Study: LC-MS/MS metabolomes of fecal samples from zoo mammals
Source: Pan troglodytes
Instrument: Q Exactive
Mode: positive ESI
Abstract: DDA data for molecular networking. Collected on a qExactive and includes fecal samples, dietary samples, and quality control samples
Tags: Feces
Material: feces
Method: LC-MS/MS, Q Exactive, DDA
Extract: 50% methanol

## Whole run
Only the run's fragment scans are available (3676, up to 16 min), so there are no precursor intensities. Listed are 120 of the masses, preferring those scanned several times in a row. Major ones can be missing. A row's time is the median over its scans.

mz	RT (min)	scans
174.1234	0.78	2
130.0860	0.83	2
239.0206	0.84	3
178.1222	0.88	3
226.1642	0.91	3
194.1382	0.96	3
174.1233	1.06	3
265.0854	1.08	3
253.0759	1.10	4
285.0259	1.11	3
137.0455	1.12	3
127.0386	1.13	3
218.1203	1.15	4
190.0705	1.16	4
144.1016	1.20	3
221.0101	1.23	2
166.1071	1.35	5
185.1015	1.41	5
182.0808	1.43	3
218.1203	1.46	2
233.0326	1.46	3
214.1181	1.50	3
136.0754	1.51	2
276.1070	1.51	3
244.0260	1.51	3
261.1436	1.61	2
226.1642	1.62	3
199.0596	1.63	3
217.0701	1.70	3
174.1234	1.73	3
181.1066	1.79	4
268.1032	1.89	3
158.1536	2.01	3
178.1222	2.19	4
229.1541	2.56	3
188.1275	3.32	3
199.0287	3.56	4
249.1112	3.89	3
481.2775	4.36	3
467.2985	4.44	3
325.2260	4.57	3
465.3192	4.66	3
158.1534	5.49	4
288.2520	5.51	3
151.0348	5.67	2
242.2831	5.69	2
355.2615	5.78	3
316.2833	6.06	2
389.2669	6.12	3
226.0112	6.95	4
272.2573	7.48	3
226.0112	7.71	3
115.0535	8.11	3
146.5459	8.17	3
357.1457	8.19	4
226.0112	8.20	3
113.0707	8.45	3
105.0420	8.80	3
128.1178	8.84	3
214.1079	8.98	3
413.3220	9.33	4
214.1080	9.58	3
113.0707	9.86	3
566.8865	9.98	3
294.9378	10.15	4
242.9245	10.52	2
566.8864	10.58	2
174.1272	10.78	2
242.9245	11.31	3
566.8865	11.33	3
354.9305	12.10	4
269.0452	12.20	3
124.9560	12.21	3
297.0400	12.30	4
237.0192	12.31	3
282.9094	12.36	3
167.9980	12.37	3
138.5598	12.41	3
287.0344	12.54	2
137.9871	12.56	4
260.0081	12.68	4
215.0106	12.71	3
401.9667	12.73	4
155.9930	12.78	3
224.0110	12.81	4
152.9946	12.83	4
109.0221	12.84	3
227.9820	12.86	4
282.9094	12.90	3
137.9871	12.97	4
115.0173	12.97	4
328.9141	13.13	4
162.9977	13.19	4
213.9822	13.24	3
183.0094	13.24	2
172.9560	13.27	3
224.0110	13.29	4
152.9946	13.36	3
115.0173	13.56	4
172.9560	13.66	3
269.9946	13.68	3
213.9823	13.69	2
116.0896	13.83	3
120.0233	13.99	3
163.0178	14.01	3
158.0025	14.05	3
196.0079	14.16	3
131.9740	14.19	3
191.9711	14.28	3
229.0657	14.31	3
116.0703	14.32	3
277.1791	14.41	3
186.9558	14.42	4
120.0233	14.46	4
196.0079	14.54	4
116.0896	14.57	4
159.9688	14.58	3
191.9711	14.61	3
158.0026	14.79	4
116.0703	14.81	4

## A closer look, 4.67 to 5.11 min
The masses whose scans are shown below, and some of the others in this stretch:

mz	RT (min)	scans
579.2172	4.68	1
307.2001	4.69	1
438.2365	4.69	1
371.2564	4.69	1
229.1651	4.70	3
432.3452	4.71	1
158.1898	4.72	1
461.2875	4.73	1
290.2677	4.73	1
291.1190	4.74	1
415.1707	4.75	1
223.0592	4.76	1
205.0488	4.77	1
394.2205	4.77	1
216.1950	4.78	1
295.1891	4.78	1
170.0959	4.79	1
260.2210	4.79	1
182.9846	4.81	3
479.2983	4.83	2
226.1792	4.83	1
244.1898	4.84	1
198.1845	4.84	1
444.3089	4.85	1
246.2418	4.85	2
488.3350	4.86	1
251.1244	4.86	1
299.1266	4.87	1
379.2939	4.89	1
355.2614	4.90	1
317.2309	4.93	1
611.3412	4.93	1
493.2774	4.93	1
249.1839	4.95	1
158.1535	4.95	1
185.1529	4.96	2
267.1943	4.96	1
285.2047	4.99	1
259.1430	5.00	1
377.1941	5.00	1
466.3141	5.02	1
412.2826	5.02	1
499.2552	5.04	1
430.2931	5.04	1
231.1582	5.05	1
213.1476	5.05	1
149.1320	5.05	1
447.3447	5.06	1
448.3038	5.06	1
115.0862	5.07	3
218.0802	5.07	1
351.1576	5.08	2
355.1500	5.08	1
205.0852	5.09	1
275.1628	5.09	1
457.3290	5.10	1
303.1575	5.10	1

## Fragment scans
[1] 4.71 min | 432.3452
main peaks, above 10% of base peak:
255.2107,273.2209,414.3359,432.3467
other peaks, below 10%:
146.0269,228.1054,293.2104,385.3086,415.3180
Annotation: C27H46NO3+; most likely C27H45NO3 as [M+H]+. No structure assigned. Estimated probability 0.92. Class: Steroids and steroid derivatives.
Peak formulas, by exact mass:
432.3467 C27H46NO3+ (precursor)
414.3359 C27H44NO2+
385.3086 C26H41O2+
293.2104 C18H29O3+
273.2209 C19H29O+
255.2107 C19H27+
Ranked candidates for C27H45NO3 [M+H]+:
CC1CNC2(OC3CC4C5CCC6CC(O)CCC6(C)C5CCC4(C)C3C2C)C(O)C1 (10%)
something else (90%)

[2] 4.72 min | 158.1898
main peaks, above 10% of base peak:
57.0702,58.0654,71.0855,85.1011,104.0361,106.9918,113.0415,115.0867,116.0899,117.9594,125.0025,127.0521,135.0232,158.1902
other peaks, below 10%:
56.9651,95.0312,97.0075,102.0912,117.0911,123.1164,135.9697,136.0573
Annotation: Ion formula C10H24N+; adduct and structure open.

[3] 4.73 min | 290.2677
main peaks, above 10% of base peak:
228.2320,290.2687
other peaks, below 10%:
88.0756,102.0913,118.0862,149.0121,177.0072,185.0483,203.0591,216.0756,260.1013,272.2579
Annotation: Likely 2-[decyl-[2-(2-hydroxyethoxy)ethyl]amino]ethanol, CCCCCCCCCCN(CCO)CCOCCO or a close isomer (C16H35NO3, [M+H]+). Estimated probability 0.75.
Peak formulas, by exact mass:
290.2687 C16H36NO3+ (precursor)
272.2579 C16H34NO2+
228.2320 C14H30NO+
118.0862 C5H12NO2+
102.0913 C5H12NO+
88.0756 C4H10NO+

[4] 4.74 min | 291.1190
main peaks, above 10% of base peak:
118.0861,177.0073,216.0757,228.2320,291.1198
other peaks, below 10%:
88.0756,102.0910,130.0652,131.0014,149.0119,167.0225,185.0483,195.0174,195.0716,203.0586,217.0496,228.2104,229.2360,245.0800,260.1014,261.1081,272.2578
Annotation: Ion formula probably C14H20NaO5+.

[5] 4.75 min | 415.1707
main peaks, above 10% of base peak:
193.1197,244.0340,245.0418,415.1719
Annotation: C21H28NaO7+; most likely C21H28O7 as [M+Na]+. No structure assigned. Estimated probability 0.99. Class: Coumarins and derivatives.
Peak formulas, by exact mass:
415.1719 C21H28NaO7+ (precursor)
245.0418 C11H10NaO5+
244.0340 C11H9NaO5+•
193.1197 C10H18NaO2+
Ranked candidates for C21H28O7 [M+Na]+:
CC(=CCOc1c(CCC(=O)O)c(O)cc2occc12)CCC(O)C(C)(C)O (14%)
COc1cc2ccc(=O)oc2c(OC)c1OCC=C(C)CCC(O)C(C)(C)O (in silico) (12%)
Altissimacoumarin C, COc1cc2ccc(=O)oc2c(OC)c1OCC(O)C(C)(O)CCC=C(C)C (5%)
something else (69%)

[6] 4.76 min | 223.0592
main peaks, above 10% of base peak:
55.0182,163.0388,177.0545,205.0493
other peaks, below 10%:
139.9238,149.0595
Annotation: C11H11O5+; most likely C11H10O5 as [M+H]+. No structure assigned. Estimated probability 0.92.
Peak formulas, by exact mass:
205.0493 C11H9O4+
177.0545 C10H9O3+
163.0388 C9H7O3+
149.0595 C9H9O2+
55.0182 C3H3O+

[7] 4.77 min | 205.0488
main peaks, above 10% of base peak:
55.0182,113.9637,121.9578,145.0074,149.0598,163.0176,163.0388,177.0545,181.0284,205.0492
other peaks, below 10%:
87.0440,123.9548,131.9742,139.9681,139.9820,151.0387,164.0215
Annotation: Ion formula C11H9O4+; adduct and structure open. Estimated probability 0.99.
Peak formulas, by exact mass:
205.0492 C11H9O4+ (precursor)
177.0545 C10H9O3+
163.0388 C9H7O3+
151.0387 C8H7O3+
149.0598 C9H9O2+
55.0182 C3H3O+

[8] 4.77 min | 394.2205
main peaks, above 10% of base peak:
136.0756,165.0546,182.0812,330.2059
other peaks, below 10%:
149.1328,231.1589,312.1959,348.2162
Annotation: C21H32NO6+; most likely C21H31NO6 as [M+H]+. No structure assigned. Estimated probability 1.00. Class: Carboxylic acids and derivatives.
Peak formulas, by exact mass:
330.2059 C20H28NO3+
312.1959 C20H26NO2+
182.0812 C9H12NO3+
165.0546 C9H9O3+
136.0756 C8H10NO+
Ranked candidates for C21H31NO6 [M+H]+:
O=C(O)CCCCCCCCCCC(=O)NC(Cc1ccc(O)cc1)C(=O)O (in silico) (19%)
something else (81%)

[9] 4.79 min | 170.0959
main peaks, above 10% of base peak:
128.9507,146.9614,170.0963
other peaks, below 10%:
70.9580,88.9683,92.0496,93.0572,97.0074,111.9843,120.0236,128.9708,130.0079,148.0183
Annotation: Ion formula probably C12H12N+. May be an in-source fragment.

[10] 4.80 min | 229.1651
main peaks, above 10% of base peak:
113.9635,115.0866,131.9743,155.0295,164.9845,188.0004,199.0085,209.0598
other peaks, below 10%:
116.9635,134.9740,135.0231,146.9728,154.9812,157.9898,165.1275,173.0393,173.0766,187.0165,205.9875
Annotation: Ion formula C10H21N4O2+; adduct and structure open. A better scan would help confirm this. Some main peaks are unassigned, so the spectrum may be mixed.

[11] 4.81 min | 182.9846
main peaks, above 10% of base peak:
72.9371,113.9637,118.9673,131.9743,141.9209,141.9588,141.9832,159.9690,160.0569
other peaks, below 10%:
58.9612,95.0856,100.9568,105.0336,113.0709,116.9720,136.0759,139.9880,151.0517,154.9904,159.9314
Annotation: Reads as inorganic or metal-containing ion. Estimated probability 0.80.

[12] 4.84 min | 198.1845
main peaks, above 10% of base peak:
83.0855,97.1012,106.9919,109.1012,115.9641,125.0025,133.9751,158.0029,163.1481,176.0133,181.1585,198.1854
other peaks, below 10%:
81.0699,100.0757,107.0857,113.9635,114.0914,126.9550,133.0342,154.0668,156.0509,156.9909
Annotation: Ion formula probably C12H24NO+. Some main peaks are unassigned, so the spectrum may be mixed.

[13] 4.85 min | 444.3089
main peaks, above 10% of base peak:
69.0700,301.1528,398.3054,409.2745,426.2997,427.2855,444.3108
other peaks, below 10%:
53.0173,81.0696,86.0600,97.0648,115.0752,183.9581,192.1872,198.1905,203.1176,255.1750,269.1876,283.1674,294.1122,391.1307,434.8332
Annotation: Ion formula C27H42NO4+; adduct and structure open. Estimated probability 0.96.
Peak formulas, by exact mass:
444.3108 C27H42NO4+ (precursor)
427.2855 C27H39O4+
426.2997 C27H40NO3+
409.2745 C27H37O3+
398.3054 C26H40NO2+
255.1750 C18H23O+
115.0752 C6H11O2+
97.0648 C6H9O+
86.0600 C4H8NO+
81.0696 C6H9+
69.0700 C5H9+

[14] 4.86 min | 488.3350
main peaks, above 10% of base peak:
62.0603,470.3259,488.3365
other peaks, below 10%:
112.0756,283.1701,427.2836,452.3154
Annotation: Ion formula C29H46NO5+; adduct and structure open. Estimated probability 0.99.
Peak formulas, by exact mass:
488.3365 C29H46NO5+ (precursor)
470.3259 C29H44NO4+
452.3154 C29H42NO3+
283.1701 C19H23O2+
62.0603 C2H8NO+

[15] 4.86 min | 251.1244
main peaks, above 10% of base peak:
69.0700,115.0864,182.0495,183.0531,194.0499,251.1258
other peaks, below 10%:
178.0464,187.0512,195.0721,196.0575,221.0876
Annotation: Ion formula C12H20NaO4+; adduct and structure open. A better scan would help confirm this. Some main peaks are unassigned, so the spectrum may be mixed.

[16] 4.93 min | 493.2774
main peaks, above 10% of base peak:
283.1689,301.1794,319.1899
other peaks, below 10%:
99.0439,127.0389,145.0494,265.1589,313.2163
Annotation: Ion formula C27H41O8+; adduct and structure open. Estimated probability 0.97. Class: Steroids and steroid derivatives.
Peak formulas, by exact mass:
319.1899 C19H27O4+
301.1794 C19H25O3+
283.1689 C19H23O2+
265.1589 C19H21O+
127.0389 C6H7O3+
99.0439 C5H7O2+

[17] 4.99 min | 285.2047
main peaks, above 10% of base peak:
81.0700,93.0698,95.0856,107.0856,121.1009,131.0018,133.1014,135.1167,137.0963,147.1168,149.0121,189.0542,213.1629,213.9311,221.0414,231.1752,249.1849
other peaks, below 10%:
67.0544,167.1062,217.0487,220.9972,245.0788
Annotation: Ion formula C16H29O4+; adduct and structure open. Estimated probability 1.00.
Peak formulas, by exact mass:
249.1849 C16H25O2+
231.1752 C16H23O+
213.1629 C16H21+
167.1062 C10H15O2+
147.1168 C11H15+
137.0963 C9H13O+
135.1167 C10H15+
133.1014 C10H13+
121.1009 C9H13+
107.0856 C8H11+
95.0856 C7H11+
93.0698 C7H9+
81.0700 C6H9+
67.0544 C5H7+

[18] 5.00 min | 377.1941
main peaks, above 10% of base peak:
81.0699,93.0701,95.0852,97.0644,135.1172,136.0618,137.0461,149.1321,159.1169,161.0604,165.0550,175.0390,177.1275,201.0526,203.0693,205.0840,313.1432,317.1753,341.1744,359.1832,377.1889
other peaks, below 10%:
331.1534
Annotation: C21H29O6+; most likely C21H28O6 as [M+H]+. No structure assigned. Estimated probability 0.79.
Peak formulas, by exact mass:
341.1744 C21H25O4+
331.1534 C19H23O5+
317.1753 C19H25O4+
313.1432 C19H21O4+
203.0693 C12H11O3+
177.1275 C12H17O+
175.0390 C10H7O3+
165.0550 C9H9O3+
161.0604 C10H9O2+
159.1169 C12H15+
149.1321 C11H17+
135.1172 C10H15+
97.0644 C6H9O+
95.0852 C7H11+
93.0701 C7H9+
81.0699 C6H9+

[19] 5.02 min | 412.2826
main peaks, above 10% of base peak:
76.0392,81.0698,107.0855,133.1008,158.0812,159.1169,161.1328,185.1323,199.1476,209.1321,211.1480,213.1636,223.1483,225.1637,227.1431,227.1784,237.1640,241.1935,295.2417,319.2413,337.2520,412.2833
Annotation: Ion formula C26H38NO3+; adduct and structure open. Estimated probability 0.99. Class: Steroids and steroid derivatives. May be an in-source fragment.
Peak formulas, by exact mass:
412.2833 C26H38NO3+ (precursor)
337.2520 C24H33O+
319.2413 C24H31+
295.2417 C22H31+
237.1640 C18H21+
227.1784 C17H23+
227.1431 C16H19O+
225.1637 C17H21+
223.1483 C17H19+
213.1636 C16H21+
211.1480 C16H19+
209.1321 C16H17+
199.1476 C15H19+
185.1323 C14H17+
161.1328 C12H17+
159.1169 C12H15+
158.0812 C7H12NO3+
133.1008 C10H13+
107.0855 C8H11+
81.0698 C6H9+
76.0392 C2H6NO2+

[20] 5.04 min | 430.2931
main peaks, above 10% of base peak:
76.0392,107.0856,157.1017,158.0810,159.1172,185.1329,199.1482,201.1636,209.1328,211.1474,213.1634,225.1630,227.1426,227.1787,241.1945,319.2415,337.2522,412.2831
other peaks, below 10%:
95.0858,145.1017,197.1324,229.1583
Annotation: [M+H-2H2O]+, C26H43NO6, C12CC(O)CCC1(C)C1CC(O)C3(C)C(C(C)CCC(=O)NCC(=O)O)CCC3C1C(O)C2, glycocholic acid [level 2]. Compound class: Steroids and steroid derivatives.
Peak formulas, by exact mass:
412.2831 C26H38NO3+
337.2522 C24H33O+
319.2415 C24H31+
241.1945 C18H25+
229.1583 C16H21O+
227.1787 C17H23+
227.1426 C16H19O+
225.1630 C17H21+
213.1634 C16H21+
211.1474 C16H19+
209.1328 C16H17+
201.1636 C15H21+
199.1482 C15H19+
197.1324 C15H17+
185.1329 C14H17+
159.1172 C12H15+
158.0810 C7H12NO3+ (*C(C)CCC(=O)NCC(=O)O)
157.1017 C12H13+
145.1017 C11H13+
107.0856 C8H11+
95.0858 C7H11+
76.0392 C2H6NO2+

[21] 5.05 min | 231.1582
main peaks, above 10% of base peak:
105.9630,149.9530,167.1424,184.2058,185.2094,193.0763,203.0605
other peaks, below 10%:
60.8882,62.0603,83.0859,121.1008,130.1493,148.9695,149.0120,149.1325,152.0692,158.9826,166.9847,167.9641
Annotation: C12H23O4+; most likely C12H22O4 as [M+H]+. No structure assigned. Some main peaks are unassigned, so the spectrum may be mixed.

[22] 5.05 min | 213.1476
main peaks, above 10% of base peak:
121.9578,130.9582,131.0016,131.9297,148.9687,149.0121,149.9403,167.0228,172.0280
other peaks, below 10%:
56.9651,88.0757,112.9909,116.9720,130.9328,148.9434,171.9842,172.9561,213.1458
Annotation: Ion formula C12H21O3+; adduct and structure open. A better scan would help confirm this. Some main peaks are unassigned, so the spectrum may be mixed.

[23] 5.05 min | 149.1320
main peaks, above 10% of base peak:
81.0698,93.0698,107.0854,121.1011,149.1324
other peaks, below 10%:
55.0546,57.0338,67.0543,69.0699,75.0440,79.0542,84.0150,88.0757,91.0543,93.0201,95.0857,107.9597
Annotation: Ion formula C11H17+; adduct and structure open. May be an in-source fragment. Estimated probability 1.00.
Peak formulas, by exact mass:
149.1324 C11H17+ (precursor)
121.1011 C9H13+
107.0854 C8H11+
95.0857 C7H11+
93.0698 C7H9+
91.0543 C7H7+
81.0698 C6H9+
79.0542 C6H7+
69.0699 C5H9+
67.0543 C5H7+
55.0546 C4H7+

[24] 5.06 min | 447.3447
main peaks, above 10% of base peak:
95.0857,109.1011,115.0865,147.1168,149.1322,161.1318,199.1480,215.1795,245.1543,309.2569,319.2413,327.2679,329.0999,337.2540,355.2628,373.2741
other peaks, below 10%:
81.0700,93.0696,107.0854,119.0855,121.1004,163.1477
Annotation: Ion formula C28H47O4+; adduct and structure open.

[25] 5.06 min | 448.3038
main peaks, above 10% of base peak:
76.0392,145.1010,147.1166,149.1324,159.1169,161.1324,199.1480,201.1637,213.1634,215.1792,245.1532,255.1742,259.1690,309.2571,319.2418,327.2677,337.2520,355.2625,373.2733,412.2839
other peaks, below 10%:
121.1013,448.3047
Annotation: Ion formula C26H42NO5+; adduct and structure open. Estimated probability 1.00.
Peak formulas, by exact mass:
448.3047 C26H42NO5+ (precursor)
412.2839 C26H38NO3+
373.2733 C24H37O3+
355.2625 C24H35O2+
337.2520 C24H33O+
327.2677 C23H35O+
319.2418 C24H31+
309.2571 C23H33+
259.1690 C17H23O2+
255.1742 C18H23O+
245.1532 C16H21O2+
215.1792 C16H23+
213.1634 C16H21+
201.1637 C15H21+
199.1480 C15H19+
161.1324 C12H17+
159.1169 C12H15+
149.1324 C11H17+
147.1166 C11H15+
145.1010 C11H13+
121.1013 C9H13+
76.0392 C2H6NO2+

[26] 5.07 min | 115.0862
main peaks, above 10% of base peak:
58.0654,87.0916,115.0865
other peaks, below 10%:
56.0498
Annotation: [M+H]+ of C5H10N2O; best candidate, uncertain: 1,3-Dimethyl-2-imidazolidinone, CN1CCN(C)C1=O. Estimated probability 0.68.
Peak formulas, by exact mass:
115.0865 C5H11N2O+ (precursor)
87.0916 C4H11N2+
58.0654 C3H8N+
56.0498 C3H6N+
Ranked candidates for C5H10N2O [M+H]+:
1,3-Dimethyl-2-imidazolidinone, CN1CCN(C)C1=O (68%)
1-methylpiperazin-2-one, CN1CCNCC1=O (7%)
something else (25%)

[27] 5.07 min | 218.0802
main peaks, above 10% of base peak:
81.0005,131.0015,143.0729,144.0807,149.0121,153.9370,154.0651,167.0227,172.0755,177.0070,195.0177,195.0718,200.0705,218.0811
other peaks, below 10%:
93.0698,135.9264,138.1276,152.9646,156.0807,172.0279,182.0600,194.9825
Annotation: Ion formula probably C12H12NO3+.

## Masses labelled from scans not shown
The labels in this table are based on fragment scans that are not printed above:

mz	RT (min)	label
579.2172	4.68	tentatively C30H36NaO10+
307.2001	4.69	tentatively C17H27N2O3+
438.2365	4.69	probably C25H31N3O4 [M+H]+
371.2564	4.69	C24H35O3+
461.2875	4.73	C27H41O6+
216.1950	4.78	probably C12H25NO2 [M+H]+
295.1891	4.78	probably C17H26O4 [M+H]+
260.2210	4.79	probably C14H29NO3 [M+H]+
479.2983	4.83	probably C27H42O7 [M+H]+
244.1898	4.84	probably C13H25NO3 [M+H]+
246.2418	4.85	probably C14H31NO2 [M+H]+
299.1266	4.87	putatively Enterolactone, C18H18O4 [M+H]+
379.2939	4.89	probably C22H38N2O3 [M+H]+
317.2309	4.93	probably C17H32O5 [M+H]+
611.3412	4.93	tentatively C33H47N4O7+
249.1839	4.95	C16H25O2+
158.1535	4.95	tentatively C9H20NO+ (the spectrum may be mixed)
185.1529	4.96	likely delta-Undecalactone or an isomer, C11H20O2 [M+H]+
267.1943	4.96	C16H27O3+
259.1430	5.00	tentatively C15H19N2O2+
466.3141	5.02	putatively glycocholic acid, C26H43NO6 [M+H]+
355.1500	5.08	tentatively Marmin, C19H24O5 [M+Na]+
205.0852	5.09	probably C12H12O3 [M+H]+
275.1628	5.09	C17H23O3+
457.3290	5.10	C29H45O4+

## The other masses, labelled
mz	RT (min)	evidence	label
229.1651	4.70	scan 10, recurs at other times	probably C10H21N4O2+ (the spectrum may be mixed) (perhaps background, or a peak's tail)
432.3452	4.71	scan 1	probably C27H45NO3 [M+H]+
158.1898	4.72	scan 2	probably C10H24N+
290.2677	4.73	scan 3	likely 2-[decyl-[2-(2-hydroxyethoxy)ethyl]amino]ethanol or an isomer, C16H35NO3 [M+H]+, usually a lab contaminant
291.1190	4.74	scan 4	tentatively C14H20NaO5+
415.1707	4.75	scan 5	probably C21H28O7 [M+Na]+
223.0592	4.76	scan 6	probably C11H10O5 [M+H]+
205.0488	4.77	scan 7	C11H9O4+
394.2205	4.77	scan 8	probably C21H31NO6 [M+H]+
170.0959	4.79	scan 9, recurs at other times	tentatively C12H12N+ (perhaps background, or a peak's tail)
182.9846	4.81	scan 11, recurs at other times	probably an inorganic or metal-containing ion (perhaps background, or a peak's tail)
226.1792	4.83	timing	probably [M+H-H2O]+ of the molecule that gives 244.1898 (C13H25NO3)
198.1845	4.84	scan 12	tentatively C12H24NO+ (the spectrum may be mixed)
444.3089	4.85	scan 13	C27H42NO4+
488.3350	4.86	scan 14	C29H46NO5+
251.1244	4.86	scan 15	probably C12H20NaO4+ (the spectrum may be mixed)
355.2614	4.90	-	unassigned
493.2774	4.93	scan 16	C27H41O8+
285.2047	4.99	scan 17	C16H29O4+
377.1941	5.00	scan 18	probably C21H28O6 [M+H]+
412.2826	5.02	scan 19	C26H38NO3+
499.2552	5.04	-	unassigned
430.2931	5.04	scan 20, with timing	probably [M+H-2H2O]+ of the molecule that gives 466.3141 (putatively glycocholic acid)
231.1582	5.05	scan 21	probably C12H22O4 [M+H]+ (the spectrum may be mixed)
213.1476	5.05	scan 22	probably C12H21O3+ (the spectrum may be mixed)
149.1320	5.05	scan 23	C11H17+
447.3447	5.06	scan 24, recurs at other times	probably C28H47O4+ (perhaps background, or a peak's tail)
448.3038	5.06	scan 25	C26H42NO5+
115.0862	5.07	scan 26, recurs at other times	tentatively 1,3-Dimethyl-2-imidazolidinone, C5H10N2O [M+H]+ (perhaps background, or a peak's tail)
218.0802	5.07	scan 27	tentatively C12H12NO3+
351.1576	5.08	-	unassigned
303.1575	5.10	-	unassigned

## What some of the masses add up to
- At 4.84 min, 2 masses probably come from one molecule, C13H25NO3: 244.1898 [M+H]+ and 226.1792 [M+H-H2O]+.
- At 5.02 min, 2 masses probably come from one molecule, putatively glycocholic acid (C26H43NO6): 466.3141 [M+H]+ and 430.2931 [M+H-2H2O]+.